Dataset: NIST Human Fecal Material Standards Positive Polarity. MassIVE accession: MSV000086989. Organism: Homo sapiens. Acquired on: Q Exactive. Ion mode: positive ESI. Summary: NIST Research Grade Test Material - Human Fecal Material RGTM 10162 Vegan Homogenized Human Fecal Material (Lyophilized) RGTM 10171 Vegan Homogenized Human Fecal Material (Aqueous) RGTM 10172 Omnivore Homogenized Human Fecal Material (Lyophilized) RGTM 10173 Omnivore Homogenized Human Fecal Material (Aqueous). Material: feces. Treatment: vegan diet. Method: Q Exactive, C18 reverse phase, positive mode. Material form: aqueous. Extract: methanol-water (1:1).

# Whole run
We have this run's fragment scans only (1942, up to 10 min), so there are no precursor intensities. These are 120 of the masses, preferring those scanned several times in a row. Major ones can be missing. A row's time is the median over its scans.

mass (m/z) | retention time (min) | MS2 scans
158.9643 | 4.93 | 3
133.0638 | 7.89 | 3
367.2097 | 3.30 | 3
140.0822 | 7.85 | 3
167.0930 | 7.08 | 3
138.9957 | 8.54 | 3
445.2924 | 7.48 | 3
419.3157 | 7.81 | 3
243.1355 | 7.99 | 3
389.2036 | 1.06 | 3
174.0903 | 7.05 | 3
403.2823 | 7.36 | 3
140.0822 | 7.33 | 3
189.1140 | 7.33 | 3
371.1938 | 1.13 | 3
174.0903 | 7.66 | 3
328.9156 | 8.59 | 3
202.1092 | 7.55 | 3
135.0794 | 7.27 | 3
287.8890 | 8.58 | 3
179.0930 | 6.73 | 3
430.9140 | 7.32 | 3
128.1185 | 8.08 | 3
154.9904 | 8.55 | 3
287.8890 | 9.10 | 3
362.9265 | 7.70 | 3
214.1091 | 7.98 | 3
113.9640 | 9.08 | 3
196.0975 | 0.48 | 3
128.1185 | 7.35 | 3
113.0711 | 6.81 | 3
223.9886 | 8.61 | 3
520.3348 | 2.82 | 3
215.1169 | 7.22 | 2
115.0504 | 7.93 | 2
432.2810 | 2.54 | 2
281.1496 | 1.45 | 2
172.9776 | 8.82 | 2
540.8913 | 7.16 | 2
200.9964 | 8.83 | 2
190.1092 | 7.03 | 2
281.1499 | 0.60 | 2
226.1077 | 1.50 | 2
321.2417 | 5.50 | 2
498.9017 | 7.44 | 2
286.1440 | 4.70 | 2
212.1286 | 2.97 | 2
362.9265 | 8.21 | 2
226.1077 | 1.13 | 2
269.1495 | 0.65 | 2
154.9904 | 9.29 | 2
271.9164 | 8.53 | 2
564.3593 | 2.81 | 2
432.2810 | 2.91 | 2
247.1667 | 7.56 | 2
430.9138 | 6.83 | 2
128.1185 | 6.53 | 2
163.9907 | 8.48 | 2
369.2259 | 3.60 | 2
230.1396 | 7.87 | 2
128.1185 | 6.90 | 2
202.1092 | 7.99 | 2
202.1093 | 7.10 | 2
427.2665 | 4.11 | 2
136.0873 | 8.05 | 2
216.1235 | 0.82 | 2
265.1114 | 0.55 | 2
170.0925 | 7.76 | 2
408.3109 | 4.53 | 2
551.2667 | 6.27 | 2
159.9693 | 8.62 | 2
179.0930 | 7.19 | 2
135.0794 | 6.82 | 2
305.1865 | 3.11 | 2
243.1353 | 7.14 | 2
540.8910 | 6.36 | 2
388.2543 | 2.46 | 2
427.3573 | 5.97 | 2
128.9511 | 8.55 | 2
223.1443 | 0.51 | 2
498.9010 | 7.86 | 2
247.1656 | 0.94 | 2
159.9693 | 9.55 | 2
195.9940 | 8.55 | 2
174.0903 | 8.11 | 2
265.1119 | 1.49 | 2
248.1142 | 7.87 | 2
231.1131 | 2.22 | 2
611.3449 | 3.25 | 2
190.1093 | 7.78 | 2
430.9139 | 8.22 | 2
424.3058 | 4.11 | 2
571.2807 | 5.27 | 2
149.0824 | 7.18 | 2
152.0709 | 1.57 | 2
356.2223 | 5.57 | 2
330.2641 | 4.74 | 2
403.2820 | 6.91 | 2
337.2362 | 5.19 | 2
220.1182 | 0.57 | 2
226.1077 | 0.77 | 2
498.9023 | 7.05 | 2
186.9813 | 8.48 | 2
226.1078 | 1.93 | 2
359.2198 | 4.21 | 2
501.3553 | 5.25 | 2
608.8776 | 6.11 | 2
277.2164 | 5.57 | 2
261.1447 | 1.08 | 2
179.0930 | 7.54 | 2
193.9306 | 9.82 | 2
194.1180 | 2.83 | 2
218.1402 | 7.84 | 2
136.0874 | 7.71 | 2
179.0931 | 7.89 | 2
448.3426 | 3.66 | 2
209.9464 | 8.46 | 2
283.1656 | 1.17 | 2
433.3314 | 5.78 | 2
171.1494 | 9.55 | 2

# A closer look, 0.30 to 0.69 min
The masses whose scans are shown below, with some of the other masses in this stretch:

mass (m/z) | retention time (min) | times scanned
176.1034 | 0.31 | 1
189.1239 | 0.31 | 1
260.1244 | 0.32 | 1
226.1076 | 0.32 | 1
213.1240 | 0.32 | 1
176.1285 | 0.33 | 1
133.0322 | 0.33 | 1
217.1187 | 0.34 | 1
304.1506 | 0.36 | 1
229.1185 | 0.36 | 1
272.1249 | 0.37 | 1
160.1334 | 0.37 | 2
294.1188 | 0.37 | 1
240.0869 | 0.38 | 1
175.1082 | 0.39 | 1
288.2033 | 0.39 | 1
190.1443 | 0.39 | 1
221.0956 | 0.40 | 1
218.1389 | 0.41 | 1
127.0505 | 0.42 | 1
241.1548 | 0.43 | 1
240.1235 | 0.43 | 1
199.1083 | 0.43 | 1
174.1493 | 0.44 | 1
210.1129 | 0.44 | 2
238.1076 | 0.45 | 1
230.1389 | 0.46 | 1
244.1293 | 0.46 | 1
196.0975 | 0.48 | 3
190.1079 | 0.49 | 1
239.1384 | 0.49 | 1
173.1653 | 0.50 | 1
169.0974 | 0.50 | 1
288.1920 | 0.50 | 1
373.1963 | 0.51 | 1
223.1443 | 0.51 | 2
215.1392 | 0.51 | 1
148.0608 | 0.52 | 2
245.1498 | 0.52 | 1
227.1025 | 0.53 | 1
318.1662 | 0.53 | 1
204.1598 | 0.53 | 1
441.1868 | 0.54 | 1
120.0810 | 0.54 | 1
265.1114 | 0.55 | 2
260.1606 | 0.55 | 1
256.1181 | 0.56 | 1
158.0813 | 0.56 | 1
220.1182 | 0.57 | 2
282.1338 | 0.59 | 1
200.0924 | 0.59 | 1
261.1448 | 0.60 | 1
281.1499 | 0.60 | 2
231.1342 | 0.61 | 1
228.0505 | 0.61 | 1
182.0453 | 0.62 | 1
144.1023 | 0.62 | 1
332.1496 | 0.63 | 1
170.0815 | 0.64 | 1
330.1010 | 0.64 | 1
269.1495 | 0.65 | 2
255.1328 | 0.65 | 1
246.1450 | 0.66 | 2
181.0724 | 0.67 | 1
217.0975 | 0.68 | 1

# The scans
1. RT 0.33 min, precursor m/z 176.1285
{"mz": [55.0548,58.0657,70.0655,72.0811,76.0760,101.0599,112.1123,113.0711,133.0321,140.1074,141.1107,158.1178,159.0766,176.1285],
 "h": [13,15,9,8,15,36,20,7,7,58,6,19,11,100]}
Likely formula C8H17NO3 ([M+H]+, ion C8H18NO3+). Confidence 0.98.
Ranked candidates for C8H17NO3 [M+H]+: 5-(2-hydroxypropylamino)pentanoic acid, CC(O)CNCCCCC(=O)O, p=0.33; 5-(1-hydroxypropan-2-ylamino)pentanoic acid, CC(CO)NCCCCC(=O)O, p=0.06; something else, p=0.61
Peaks: m/z 55.0548 C4H7+; m/z 58.0657 C3H8N+; m/z 70.0655 C4H8N+; m/z 72.0811 C4H10N+; m/z 76.0760 C3H10NO+; m/z 101.0599 C5H9O2+ (C3H9NO lost); m/z 112.1123 C7H14N+ (CH2O2 + H2O lost); m/z 140.1074 C8H14NO+ (2 H2O lost); m/z 158.1178 C8H16NO2+ (H2O lost); m/z 176.1285 C8H18NO3+ precursor

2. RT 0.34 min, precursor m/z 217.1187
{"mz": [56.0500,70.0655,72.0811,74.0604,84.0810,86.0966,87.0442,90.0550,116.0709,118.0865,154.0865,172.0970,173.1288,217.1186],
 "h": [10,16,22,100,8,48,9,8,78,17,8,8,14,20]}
Formula C9H16N2O4, ion [M+H]+. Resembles H-thr-pro-oh (CC(O)C(N)C(=O)N1CCCC1C(=O)O) but not peak for peak; possibly an isomer.
Peaks: m/z 56.0500 C3H6N+; m/z 70.0655 C4H8N+; m/z 72.0811 C4H10N+; m/z 74.0604 C3H8NO+; m/z 84.0810 C5H10N+; m/z 86.0966 C5H12N+; m/z 90.0550 C3H8NO2+; m/z 116.0709 C5H10NO2+; m/z 154.0865 C8H12NO2+ (CH5NO2 lost); m/z 172.0970 C8H14NO3+ (CH3NO lost); m/z 217.1186 C9H17N2O4+ precursor

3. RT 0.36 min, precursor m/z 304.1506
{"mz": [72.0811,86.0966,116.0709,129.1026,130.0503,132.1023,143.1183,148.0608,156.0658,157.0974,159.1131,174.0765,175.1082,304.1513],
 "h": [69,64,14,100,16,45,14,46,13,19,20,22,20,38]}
Likely formula C12H21N3O6 ([M+H]+, ion C12H22N3O6+). Confidence 0.99.
Peaks: m/z 72.0811 C4H10N+; m/z 86.0966 C5H12N+; m/z 116.0709 C5H10NO2+; m/z 129.1026 C6H13N2O+; m/z 130.0503 C5H8NO3+; m/z 132.1023 C6H14NO2+; m/z 143.1183 C7H15N2O+; m/z 148.0608 C5H10NO4+; m/z 156.0658 C7H10NO3+; m/z 157.0974 C7H13N2O2+; m/z 159.1131 C7H15N2O2+; m/z 174.0765 C7H12NO4+; m/z 175.1082 C7H15N2O3+; m/z 304.1513 C12H22N3O6+ precursor

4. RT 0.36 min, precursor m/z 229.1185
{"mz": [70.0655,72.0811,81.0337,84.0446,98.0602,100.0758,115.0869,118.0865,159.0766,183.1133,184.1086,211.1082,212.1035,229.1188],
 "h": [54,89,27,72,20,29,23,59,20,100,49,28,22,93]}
Likely formula C10H16N2O4 ([M+H]+, ion C10H17N2O4+). Confidence 0.72.
Ranked candidates for C10H16N2O4 [M+H]+: Pyroglutamylvaline, CC(C)C(NC(=O)C1CCC(=O)N1)C(=O)O, p=0.19; 3-(3,6-dioxo-5-propan-2-ylpiperazin-2-yl)propanoic acid, CC(C)C1NC(=O)C(CCC(=O)O)NC1=O, p=0.03; something else, p=0.78
Peaks: m/z 70.0655 C4H8N+; m/z 72.0811 C4H10N+; m/z 81.0337 C5H5O+; m/z 84.0446 C4H6NO+; m/z 98.0602 C5H8NO+; m/z 100.0758 C5H10NO+; m/z 115.0869 C5H11N2O+; m/z 118.0865 C5H12NO2+; m/z 159.0766 C6H11N2O3+ (C4H6O lost); m/z 183.1133 C9H15N2O2+ (CH2O2 lost); m/z 211.1082 C10H15N2O3+ (H2O lost); m/z 229.1188 C10H17N2O4+ precursor

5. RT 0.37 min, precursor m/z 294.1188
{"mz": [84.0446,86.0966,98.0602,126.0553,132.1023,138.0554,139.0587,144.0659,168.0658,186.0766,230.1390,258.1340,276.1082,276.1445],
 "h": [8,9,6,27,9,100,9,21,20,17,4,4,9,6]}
Level 2: N-Acetylmuramic Acid | C11H19NO8 | [M+H]+ | CC(=O)NC1C(O)OC(CO)C(O)C1OC(C)C(=O)O.
Peaks: m/z 84.0446 C4H6NO+; m/z 98.0602 C5H8NO+; m/z 126.0553 C6H8NO2+; m/z 138.0554 C7H8NO2+; m/z 144.0659 C6H10NO3+; m/z 168.0658 C8H10NO3+; m/z 186.0766 C8H12NO4+; m/z 276.1082 C11H18NO7+ (H2O lost)

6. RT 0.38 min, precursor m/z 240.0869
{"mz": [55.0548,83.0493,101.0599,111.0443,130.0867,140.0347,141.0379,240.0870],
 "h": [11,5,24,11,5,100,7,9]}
Likely formula C11H13NO5 ([M+H]+, ion C11H14NO5+). Confidence 0.96. Likely class: Pyridines and derivatives.
Peaks: m/z 55.0548 C4H7+; m/z 83.0493 C5H7O+; m/z 101.0599 C5H9O2+; m/z 111.0443 C6H7O2+; m/z 140.0347 C6H6NO3+; m/z 240.0870 C11H14NO5+ precursor

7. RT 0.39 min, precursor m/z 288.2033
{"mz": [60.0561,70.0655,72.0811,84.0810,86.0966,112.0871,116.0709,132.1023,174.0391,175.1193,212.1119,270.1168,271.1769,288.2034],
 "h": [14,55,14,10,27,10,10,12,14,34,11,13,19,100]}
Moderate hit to 2-(2-amino-5-carbamimidamidopentanamido)-3-methylpentanoic acid, CCC(C)C(NC(=O)C(N)CCCN=C(N)N)C(=O)O; C12H25N5O3 as [M+H]+. The formula is firmer than the structure. Could also be isoleucylarginine (CCC(C)C(N)C(=O)NC(CCCN=C(N)N)C(=O)O).
Peaks: m/z 70.0655 C4H8N+; m/z 72.0811 C4H10N+; m/z 84.0810 C5H10N+; m/z 86.0966 C5H12N+; m/z 112.0871 C5H10N3+; m/z 116.0709 C5H10NO2+; m/z 175.1193 C6H15N4O2+; m/z 271.1769 C12H23N4O3+ (NH3 lost); m/z 288.2034 C12H26N5O3+ precursor

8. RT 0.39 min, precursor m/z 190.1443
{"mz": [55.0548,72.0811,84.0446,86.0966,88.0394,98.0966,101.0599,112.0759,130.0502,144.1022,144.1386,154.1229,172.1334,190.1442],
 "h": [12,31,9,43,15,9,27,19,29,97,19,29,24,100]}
Likely formula C9H19NO3 ([M+H]+, ion C9H20NO3+). Confidence 0.92.
Peaks: m/z 55.0548 C4H7+; m/z 72.0811 C4H10N+; m/z 84.0446 C4H6NO+; m/z 86.0966 C5H12N+; m/z 88.0394 C3H6NO2+; m/z 98.0966 C6H12N+ (C3H8O3 lost); m/z 101.0599 C5H9O2+ (C4H11NO lost); m/z 112.0759 C6H10NO+; m/z 144.1022 C7H14NO2+ (C2H6O lost); m/z 144.1386 C8H18NO+ (CH2O2 lost); m/z 154.1229 C9H16NO+ (2 H2O lost); m/z 172.1334 C9H18NO2+ (H2O lost); m/z 190.1442 C9H20NO3+ precursor

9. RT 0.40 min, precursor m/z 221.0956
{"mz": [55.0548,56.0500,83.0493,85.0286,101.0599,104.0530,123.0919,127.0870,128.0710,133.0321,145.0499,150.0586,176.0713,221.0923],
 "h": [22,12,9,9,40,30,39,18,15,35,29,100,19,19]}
Likely formula C8H16N2O3S ([M+H]+, ion C8H17N2O3S+). Confidence 0.94. Likely class: Carboxylic acids and derivatives.
Peaks: m/z 55.0548 C4H7+; m/z 56.0500 C3H6N+; m/z 83.0493 C5H7O+; m/z 85.0286 C4H5O2+; m/z 101.0599 C5H9O2+; m/z 104.0530 C4H10NS+; m/z 123.0919 C7H11N2+; m/z 127.0870 C6H11N2O+ (C2H6O2S lost); m/z 128.0710 C6H10NO2+ (C2H7NOS lost); m/z 133.0321 C5H9O2S+ (C3H8N2O lost); m/z 150.0586 C5H12NO2S+ (C3H5NO lost)

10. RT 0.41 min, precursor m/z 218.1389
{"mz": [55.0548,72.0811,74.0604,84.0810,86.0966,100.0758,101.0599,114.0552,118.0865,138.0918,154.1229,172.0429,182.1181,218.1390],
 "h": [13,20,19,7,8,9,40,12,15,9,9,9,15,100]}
The ion is C10H20NO4+. Confidence 1.00.
Peaks: m/z 55.0548 C4H7+; m/z 72.0811 C4H10N+; m/z 74.0604 C3H8NO+; m/z 84.0810 C5H10N+; m/z 86.0966 C5H12N+; m/z 100.0758 C5H10NO+; m/z 101.0599 C5H9O2+; m/z 114.0552 C5H8NO2+; m/z 118.0865 C5H12NO2+; m/z 138.0918 C8H12NO+; m/z 154.1229 C9H16NO+ (CH2O2 + H2O lost); m/z 182.1181 C10H16NO2+ (2 H2O lost); m/z 218.1390 C10H20NO4+ precursor

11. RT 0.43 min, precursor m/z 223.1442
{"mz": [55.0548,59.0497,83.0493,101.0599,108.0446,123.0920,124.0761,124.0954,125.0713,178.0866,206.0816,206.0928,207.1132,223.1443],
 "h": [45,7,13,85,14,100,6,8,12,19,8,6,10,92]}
The ion is C12H19N2O2+. Confidence 0.96.
Peaks: m/z 55.0548 C4H7+; m/z 59.0497 C3H7O+; m/z 83.0493 C5H7O+; m/z 101.0599 C5H9O2+; m/z 108.0446 C6H6NO+; m/z 123.0920 C7H11N2+; m/z 124.0761 C7H10NO+ (C5H9NO lost); m/z 125.0713 C6H9N2O+ (C6H10O lost); m/z 178.0866 C10H12NO2+ (C2H7N lost); m/z 207.1132 C11H15N2O2+ (CH4 lost); m/z 223.1443 C12H19N2O2+ precursor

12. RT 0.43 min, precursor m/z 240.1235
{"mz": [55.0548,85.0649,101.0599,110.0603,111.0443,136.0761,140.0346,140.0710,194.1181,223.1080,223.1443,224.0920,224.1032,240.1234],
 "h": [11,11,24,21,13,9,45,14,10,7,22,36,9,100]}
Likely formula C12H17NO4 ([M+H]+, ion C12H18NO4+). Confidence 0.75.
Peaks: m/z 55.0548 C4H7+; m/z 85.0649 C5H9O+; m/z 101.0599 C5H9O2+; m/z 110.0603 C6H8NO+; m/z 111.0443 C6H7O2+; m/z 136.0761 C8H10NO+; m/z 140.0346 C6H6NO3+; m/z 140.0710 C7H10NO2+; m/z 194.1181 C11H16NO2+ (CH2O2 lost); m/z 224.0920 C11H14NO4+ (CH4 lost); m/z 240.1234 C12H18NO4+ precursor

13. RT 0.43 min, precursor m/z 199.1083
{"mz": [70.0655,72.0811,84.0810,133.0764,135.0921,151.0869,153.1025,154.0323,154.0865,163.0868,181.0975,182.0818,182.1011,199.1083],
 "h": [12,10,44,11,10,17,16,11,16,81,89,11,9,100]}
Likely formula C9H14N2O3 ([M+H]+, ion C9H15N2O3+). Confidence 0.89.
Ranked candidates for C9H14N2O3 [M+H]+: 2-Methyl-3-(2',3',4'-trihydroxybutyl)pyrazine, Cc1nccnc1CC(O)C(O)CO, p=0.08; 4-(6-methylpyrazin-2-yl)butane-1,2,3-triol, Cc1cncc(CC(O)C(O)CO)n1, p=0.04; something else, p=0.88
Peaks: m/z 70.0655 C4H8N+; m/z 72.0811 C4H10N+; m/z 84.0810 C5H10N+; m/z 133.0764 C8H9N2+; m/z 135.0921 C8H11N2+ (CH2O2 + H2O lost); m/z 151.0869 C8H11N2O+ (CH4O2 lost); m/z 153.1025 C8H13N2O+ (CH2O2 lost); m/z 154.0865 C8H12NO2+ (CH3NO lost); m/z 163.0868 C9H11N2O+ (2 H2O lost); m/z 181.0975 C9H13N2O2+ (H2O lost); m/z 182.0818 C9H12NO3+ (NH3 lost); m/z 199.1083 C9H15N2O3+ precursor

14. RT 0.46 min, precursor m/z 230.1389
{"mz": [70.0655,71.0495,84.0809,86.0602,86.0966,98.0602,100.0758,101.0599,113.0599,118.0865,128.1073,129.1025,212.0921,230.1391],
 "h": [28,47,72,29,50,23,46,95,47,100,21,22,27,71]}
Likely formula C11H19NO4 ([M+H]+, ion C11H20NO4+). Confidence 0.97.
Ranked candidates for C11H19NO4 [M+H]+: 3-methyl-2-(5-oxohexanoylamino)butanoic acid, CC(=O)CCCC(=O)NC(C(=O)O)C(C)C, p=0.16; CCCC(=O)CC(=O)NC(C(=O)O)C(C)C (in silico), p=0.11; something else, p=0.73
Peaks: m/z 70.0655 C4H8N+; m/z 71.0495 C4H7O+; m/z 84.0809 C5H10N+; m/z 86.0602 C4H8NO+; m/z 86.0966 C5H12N+; m/z 98.0602 C5H8NO+; m/z 100.0758 C5H10NO+; m/z 101.0599 C5H9O2+; m/z 113.0599 C6H9O2+; m/z 118.0865 C5H12NO2+; m/z 128.1073 C7H14NO+; m/z 230.1391 C11H20NO4+ precursor

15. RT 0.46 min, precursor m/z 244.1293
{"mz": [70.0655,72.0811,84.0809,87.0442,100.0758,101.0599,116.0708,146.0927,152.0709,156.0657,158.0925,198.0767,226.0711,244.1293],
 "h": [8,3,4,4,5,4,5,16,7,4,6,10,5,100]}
The ion is C10H18N3O4+. Confidence 0.99.
Peaks: m/z 70.0655 C4H8N+; m/z 72.0811 C4H10N+; m/z 84.0809 C5H10N+; m/z 87.0442 C4H7O2+; m/z 100.0758 C5H10NO+; m/z 101.0599 C5H9O2+; m/z 116.0708 C5H10NO2+; m/z 146.0927 C5H12N3O2+ (C5H6O2 lost); m/z 152.0709 C8H10NO2+ (C2H8N2O2 lost); m/z 156.0657 C7H10NO3+ (C3H8N2O lost); m/z 158.0925 C6H12N3O2+ (C4H6O2 lost); m/z 198.0767 C9H12NO4+ (CH6N2 lost); m/z 244.1293 C10H18N3O4+ precursor

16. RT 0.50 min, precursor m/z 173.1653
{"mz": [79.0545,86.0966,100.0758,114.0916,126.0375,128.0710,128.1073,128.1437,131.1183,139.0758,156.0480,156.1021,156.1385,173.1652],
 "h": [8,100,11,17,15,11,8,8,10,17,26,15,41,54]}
Likely formula C9H20N2O ([M+H]+, ion C9H21N2O+). Confidence 0.92.
Peaks: m/z 79.0545 C6H7+; m/z 86.0966 C5H12N+ (C4H9NO lost); m/z 100.0758 C5H10NO+ (C4H11N lost); m/z 114.0916 C6H12NO+ (C3H9N lost); m/z 128.1073 C7H14NO+ (C2H7N lost); m/z 128.1437 C8H18N+ (CH3NO lost); m/z 131.1183 C6H15N2O+ (C3H6 lost); m/z 156.1385 C9H18NO+ (NH3 lost); m/z 173.1652 C9H21N2O+ precursor

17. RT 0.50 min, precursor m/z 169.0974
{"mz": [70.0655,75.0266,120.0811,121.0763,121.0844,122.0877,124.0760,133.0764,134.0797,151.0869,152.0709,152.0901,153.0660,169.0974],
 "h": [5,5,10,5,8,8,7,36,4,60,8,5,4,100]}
The ion is C8H13N2O2+. Confidence 1.00.
Peaks: m/z 70.0655 C4H8N+ (C4H5NO2 lost); m/z 121.0763 C7H9N2+ (CH4O2 lost); m/z 124.0760 C7H10NO+ (CH3NO lost); m/z 133.0764 C8H9N2+ (2 H2O lost); m/z 151.0869 C8H11N2O+ (H2O lost); m/z 152.0709 C8H10NO2+ (NH3 lost); m/z 153.0660 C7H9N2O2+ (CH4 lost); m/z 169.0974 C8H13N2O2+ precursor

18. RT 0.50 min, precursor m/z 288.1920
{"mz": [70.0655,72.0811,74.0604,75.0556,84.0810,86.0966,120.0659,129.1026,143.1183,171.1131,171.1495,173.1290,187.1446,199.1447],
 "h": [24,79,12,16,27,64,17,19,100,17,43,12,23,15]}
Likely formula C13H25N3O4 ([M+H]+, ion C13H26N3O4+). Confidence 0.97.
Peaks: m/z 70.0655 C4H8N+; m/z 72.0811 C4H10N+; m/z 74.0604 C3H8NO+; m/z 75.0556 C2H7N2O+; m/z 84.0810 C5H10N+; m/z 86.0966 C5H12N+; m/z 120.0659 C4H10NO3+; m/z 129.1026 C6H13N2O+; m/z 143.1183 C7H15N2O+; m/z 171.1131 C8H15N2O2+; m/z 171.1495 C9H19N2O+; m/z 173.1290 C8H17N2O2+; m/z 187.1446 C9H19N2O2+; m/z 199.1447 C10H19N2O2+ (C3H7NO2 lost)

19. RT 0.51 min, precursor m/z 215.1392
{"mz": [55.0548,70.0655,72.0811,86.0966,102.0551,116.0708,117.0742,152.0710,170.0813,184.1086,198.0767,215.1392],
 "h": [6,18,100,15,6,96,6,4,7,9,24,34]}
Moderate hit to Valylproline, CC(C)C(N)C(=O)N1CCCC1C(=O)O; C10H18N2O3 as [M+H]+. The formula is firmer than the structure.
Peaks: m/z 55.0548 C4H7+; m/z 70.0655 C4H8N+; m/z 72.0811 C4H10N+; m/z 86.0966 C5H12N+; m/z 116.0708 C5H10NO2+ (C5H9NO lost); m/z 170.0813 C8H12NO3+ (C2H7N lost); m/z 215.1392 C10H19N2O3+ precursor

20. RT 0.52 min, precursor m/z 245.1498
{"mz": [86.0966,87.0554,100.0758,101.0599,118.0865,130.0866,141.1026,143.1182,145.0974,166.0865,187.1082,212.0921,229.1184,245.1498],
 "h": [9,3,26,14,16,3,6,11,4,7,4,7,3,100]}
The ion is C11H21N2O4+. Confidence 0.99.
Peaks: m/z 86.0966 C5H12N+; m/z 87.0554 C3H7N2O+; m/z 100.0758 C5H10NO+; m/z 101.0599 C5H9O2+; m/z 118.0865 C5H12NO2+; m/z 130.0866 C6H12NO2+; m/z 141.1026 C7H13N2O+; m/z 143.1182 C7H15N2O+; m/z 145.0974 C6H13N2O2+; m/z 166.0865 C9H12NO2+; m/z 187.1082 C8H15N2O3+ (C3H6O lost); m/z 229.1184 C10H17N2O4+ (CH4 lost); m/z 245.1498 C11H21N2O4+ precursor

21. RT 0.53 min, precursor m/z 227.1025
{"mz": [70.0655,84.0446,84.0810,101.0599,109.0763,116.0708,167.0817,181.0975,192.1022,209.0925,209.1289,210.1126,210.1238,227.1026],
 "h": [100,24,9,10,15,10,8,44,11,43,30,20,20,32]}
The ion is C10H15N2O4+. Confidence 1.00.
Peaks: m/z 70.0655 C4H8N+; m/z 84.0446 C4H6NO+; m/z 84.0810 C5H10N+; m/z 101.0599 C5H9O2+; m/z 109.0763 C6H9N2+; m/z 116.0708 C5H10NO2+; m/z 167.0817 C8H11N2O2+ (C2H4O2 lost); m/z 181.0975 C9H13N2O2+ (CH2O2 lost); m/z 209.0925 C10H13N2O3+ (H2O lost); m/z 227.1026 C10H15N2O4+ precursor

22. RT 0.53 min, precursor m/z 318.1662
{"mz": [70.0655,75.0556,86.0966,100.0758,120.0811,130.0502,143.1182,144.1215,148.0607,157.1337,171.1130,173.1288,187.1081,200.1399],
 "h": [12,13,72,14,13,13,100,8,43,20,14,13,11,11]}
Likely formula C13H23N3O6 ([M+H]+, ion C13H24N3O6+). Confidence 0.97.
Peaks: m/z 70.0655 C4H8N+; m/z 75.0556 C2H7N2O+; m/z 86.0966 C5H12N+; m/z 100.0758 C5H10NO+; m/z 120.0811 C8H10N+; m/z 130.0502 C5H8NO3+; m/z 143.1182 C7H15N2O+; m/z 148.0607 C5H10NO4+; m/z 157.1337 C8H17N2O+; m/z 171.1130 C8H15N2O2+; m/z 173.1288 C8H17N2O2+; m/z 187.1081 C8H15N2O3+; m/z 200.1399 C9H18N3O2+

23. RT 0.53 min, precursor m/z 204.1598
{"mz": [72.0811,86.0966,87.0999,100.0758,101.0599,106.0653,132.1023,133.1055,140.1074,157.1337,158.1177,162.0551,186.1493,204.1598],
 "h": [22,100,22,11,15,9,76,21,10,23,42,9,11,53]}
Likely formula C10H21NO3 ([M+H]+, ion C10H22NO3+). Confidence 0.93.
Peaks: m/z 72.0811 C4H10N+; m/z 86.0966 C5H12N+; m/z 100.0758 C5H10NO+; m/z 101.0599 C5H9O2+; m/z 106.0653 C7H8N+; m/z 132.1023 C6H14NO2+ (C4H8O lost); m/z 140.1074 C8H14NO+; m/z 158.1177 C8H16NO2+ (C2H6O lost); m/z 186.1493 C10H20NO2+ (H2O lost); m/z 204.1598 C10H22NO3+ precursor

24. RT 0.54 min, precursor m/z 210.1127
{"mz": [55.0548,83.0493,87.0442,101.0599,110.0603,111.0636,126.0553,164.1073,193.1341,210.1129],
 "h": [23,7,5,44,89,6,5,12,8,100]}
The ion is C11H16NO3+. Confidence 0.99.
Peaks: m/z 55.0548 C4H7+; m/z 83.0493 C5H7O+; m/z 87.0442 C4H7O2+; m/z 101.0599 C5H9O2+; m/z 110.0603 C6H8NO+; m/z 126.0553 C6H8NO2+ (C5H8O lost); m/z 164.1073 C10H14NO+ (CH2O2 lost); m/z 210.1129 C11H16NO3+ precursor

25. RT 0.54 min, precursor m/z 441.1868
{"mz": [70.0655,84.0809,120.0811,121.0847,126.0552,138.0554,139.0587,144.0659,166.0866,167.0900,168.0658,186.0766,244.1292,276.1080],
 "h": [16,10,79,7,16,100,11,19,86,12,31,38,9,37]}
Likely formula C20H28N2O9 ([M+H]+, ion C20H29N2O9+). Confidence 0.96.
Peaks: m/z 70.0655 C4H8N+; m/z 84.0809 C5H10N+; m/z 120.0811 C8H10N+; m/z 126.0552 C6H8NO2+; m/z 138.0554 C7H8NO2+; m/z 144.0659 C6H10NO3+; m/z 166.0866 C9H12NO2+; m/z 168.0658 C8H10NO3+; m/z 186.0766 C8H12NO4+; m/z 276.1080 C11H18NO7+

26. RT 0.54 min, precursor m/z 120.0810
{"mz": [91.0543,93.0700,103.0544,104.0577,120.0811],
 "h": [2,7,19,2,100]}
The ion is C8H10N+. Confidence 1.00.
Peaks: m/z 91.0543 C7H7+ (CH3N lost); m/z 93.0700 C7H9+ (HCN lost); m/z 103.0544 C8H7+ (NH3 lost); m/z 120.0811 C8H10N+ precursor

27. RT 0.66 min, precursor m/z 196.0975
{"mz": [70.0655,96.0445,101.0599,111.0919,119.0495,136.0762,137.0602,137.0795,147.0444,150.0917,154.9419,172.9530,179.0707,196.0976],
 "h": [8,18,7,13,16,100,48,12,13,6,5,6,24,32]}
Level 3: C10H13NO3 | [M+H]+ | Tyrosine methyl ester or isomer | COC(=O)C(N)Cc1ccc(O)cc1.
Peaks: m/z 119.0495 C8H7O+ (C2H7NO2 lost); m/z 136.0762 C8H10NO+ (C2H4O2 lost); m/z 137.0602 C8H9O2+ (C2H5NO lost); m/z 147.0444 C9H7O2+; m/z 179.0707 C10H11O3+ (NH3 lost); m/z 196.0976 C10H14NO3+ precursor

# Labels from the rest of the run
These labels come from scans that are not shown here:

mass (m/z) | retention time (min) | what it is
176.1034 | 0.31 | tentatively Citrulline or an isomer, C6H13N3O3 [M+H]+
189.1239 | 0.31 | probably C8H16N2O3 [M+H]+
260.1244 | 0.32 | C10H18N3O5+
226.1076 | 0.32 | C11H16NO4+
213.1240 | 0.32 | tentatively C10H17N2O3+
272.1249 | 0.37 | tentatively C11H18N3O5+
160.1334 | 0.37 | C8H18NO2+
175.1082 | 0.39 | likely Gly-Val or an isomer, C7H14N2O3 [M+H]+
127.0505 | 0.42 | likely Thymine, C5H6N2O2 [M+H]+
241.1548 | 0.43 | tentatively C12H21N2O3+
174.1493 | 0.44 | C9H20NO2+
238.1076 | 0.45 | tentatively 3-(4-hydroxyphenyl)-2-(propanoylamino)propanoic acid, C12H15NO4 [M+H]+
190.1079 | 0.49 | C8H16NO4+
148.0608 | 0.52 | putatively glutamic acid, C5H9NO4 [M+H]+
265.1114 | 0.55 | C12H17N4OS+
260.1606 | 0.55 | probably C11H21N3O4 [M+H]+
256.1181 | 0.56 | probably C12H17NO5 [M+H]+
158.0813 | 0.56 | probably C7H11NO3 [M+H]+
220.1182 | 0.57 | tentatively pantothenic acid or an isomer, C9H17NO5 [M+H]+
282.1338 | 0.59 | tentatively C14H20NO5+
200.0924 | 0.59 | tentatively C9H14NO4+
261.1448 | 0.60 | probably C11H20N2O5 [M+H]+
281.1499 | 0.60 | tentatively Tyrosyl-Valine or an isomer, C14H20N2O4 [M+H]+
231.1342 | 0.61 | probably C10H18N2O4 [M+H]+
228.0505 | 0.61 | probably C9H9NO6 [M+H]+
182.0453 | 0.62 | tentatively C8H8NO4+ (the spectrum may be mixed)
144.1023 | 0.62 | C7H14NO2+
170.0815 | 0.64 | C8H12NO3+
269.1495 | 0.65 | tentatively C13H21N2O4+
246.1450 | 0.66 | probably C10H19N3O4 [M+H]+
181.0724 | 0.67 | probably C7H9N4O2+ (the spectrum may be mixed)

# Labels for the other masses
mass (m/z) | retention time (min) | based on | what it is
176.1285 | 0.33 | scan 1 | probably C8H17NO3 [M+H]+
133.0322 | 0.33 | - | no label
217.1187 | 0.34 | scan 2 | tentatively H-thr-pro-oh or an isomer, C9H16N2O4 [M+H]+
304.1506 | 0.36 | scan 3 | probably C12H21N3O6 [M+H]+
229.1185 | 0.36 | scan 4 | probably C10H16N2O4 [M+H]+
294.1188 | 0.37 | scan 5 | putatively N-Acetylmuramic Acid, C11H19NO8 [M+H]+
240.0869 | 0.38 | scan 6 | probably C11H13NO5 [M+H]+
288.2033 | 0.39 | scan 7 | tentatively 2-(2-amino-5-carbamimidamidopentanamido)-3-methylpentanoic acid or an isomer, C12H25N5O3 [M+H]+
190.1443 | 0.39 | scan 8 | probably C9H19NO3 [M+H]+
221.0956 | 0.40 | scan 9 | probably C8H16N2O3S [M+H]+
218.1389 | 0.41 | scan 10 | C10H20NO4+
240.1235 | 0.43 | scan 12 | probably C12H17NO4 [M+H]+
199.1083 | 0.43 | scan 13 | probably C9H14N2O3 [M+H]+
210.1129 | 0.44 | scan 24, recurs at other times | C11H16NO3+ (perhaps background, or a peak's tail)
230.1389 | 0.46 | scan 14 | probably C11H19NO4 [M+H]+
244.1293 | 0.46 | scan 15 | C10H18N3O4+
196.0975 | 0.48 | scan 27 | tentatively Tyrosine methyl ester or an isomer, C10H13NO3 [M+H]+
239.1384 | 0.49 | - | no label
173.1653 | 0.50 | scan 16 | probably C9H20N2O [M+H]+
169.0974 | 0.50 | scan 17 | C8H13N2O2+
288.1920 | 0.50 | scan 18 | probably C13H25N3O4 [M+H]+
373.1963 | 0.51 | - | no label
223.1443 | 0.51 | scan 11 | C12H19N2O2+
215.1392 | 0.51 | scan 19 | tentatively Valylproline or an isomer, C10H18N2O3 [M+H]+
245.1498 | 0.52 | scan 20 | C11H21N2O4+
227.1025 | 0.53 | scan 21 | C10H15N2O4+
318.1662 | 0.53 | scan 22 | probably C13H23N3O6 [M+H]+
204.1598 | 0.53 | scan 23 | probably C10H21NO3 [M+H]+
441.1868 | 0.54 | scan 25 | probably C20H28N2O9 [M+H]+
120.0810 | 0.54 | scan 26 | C8H10N+
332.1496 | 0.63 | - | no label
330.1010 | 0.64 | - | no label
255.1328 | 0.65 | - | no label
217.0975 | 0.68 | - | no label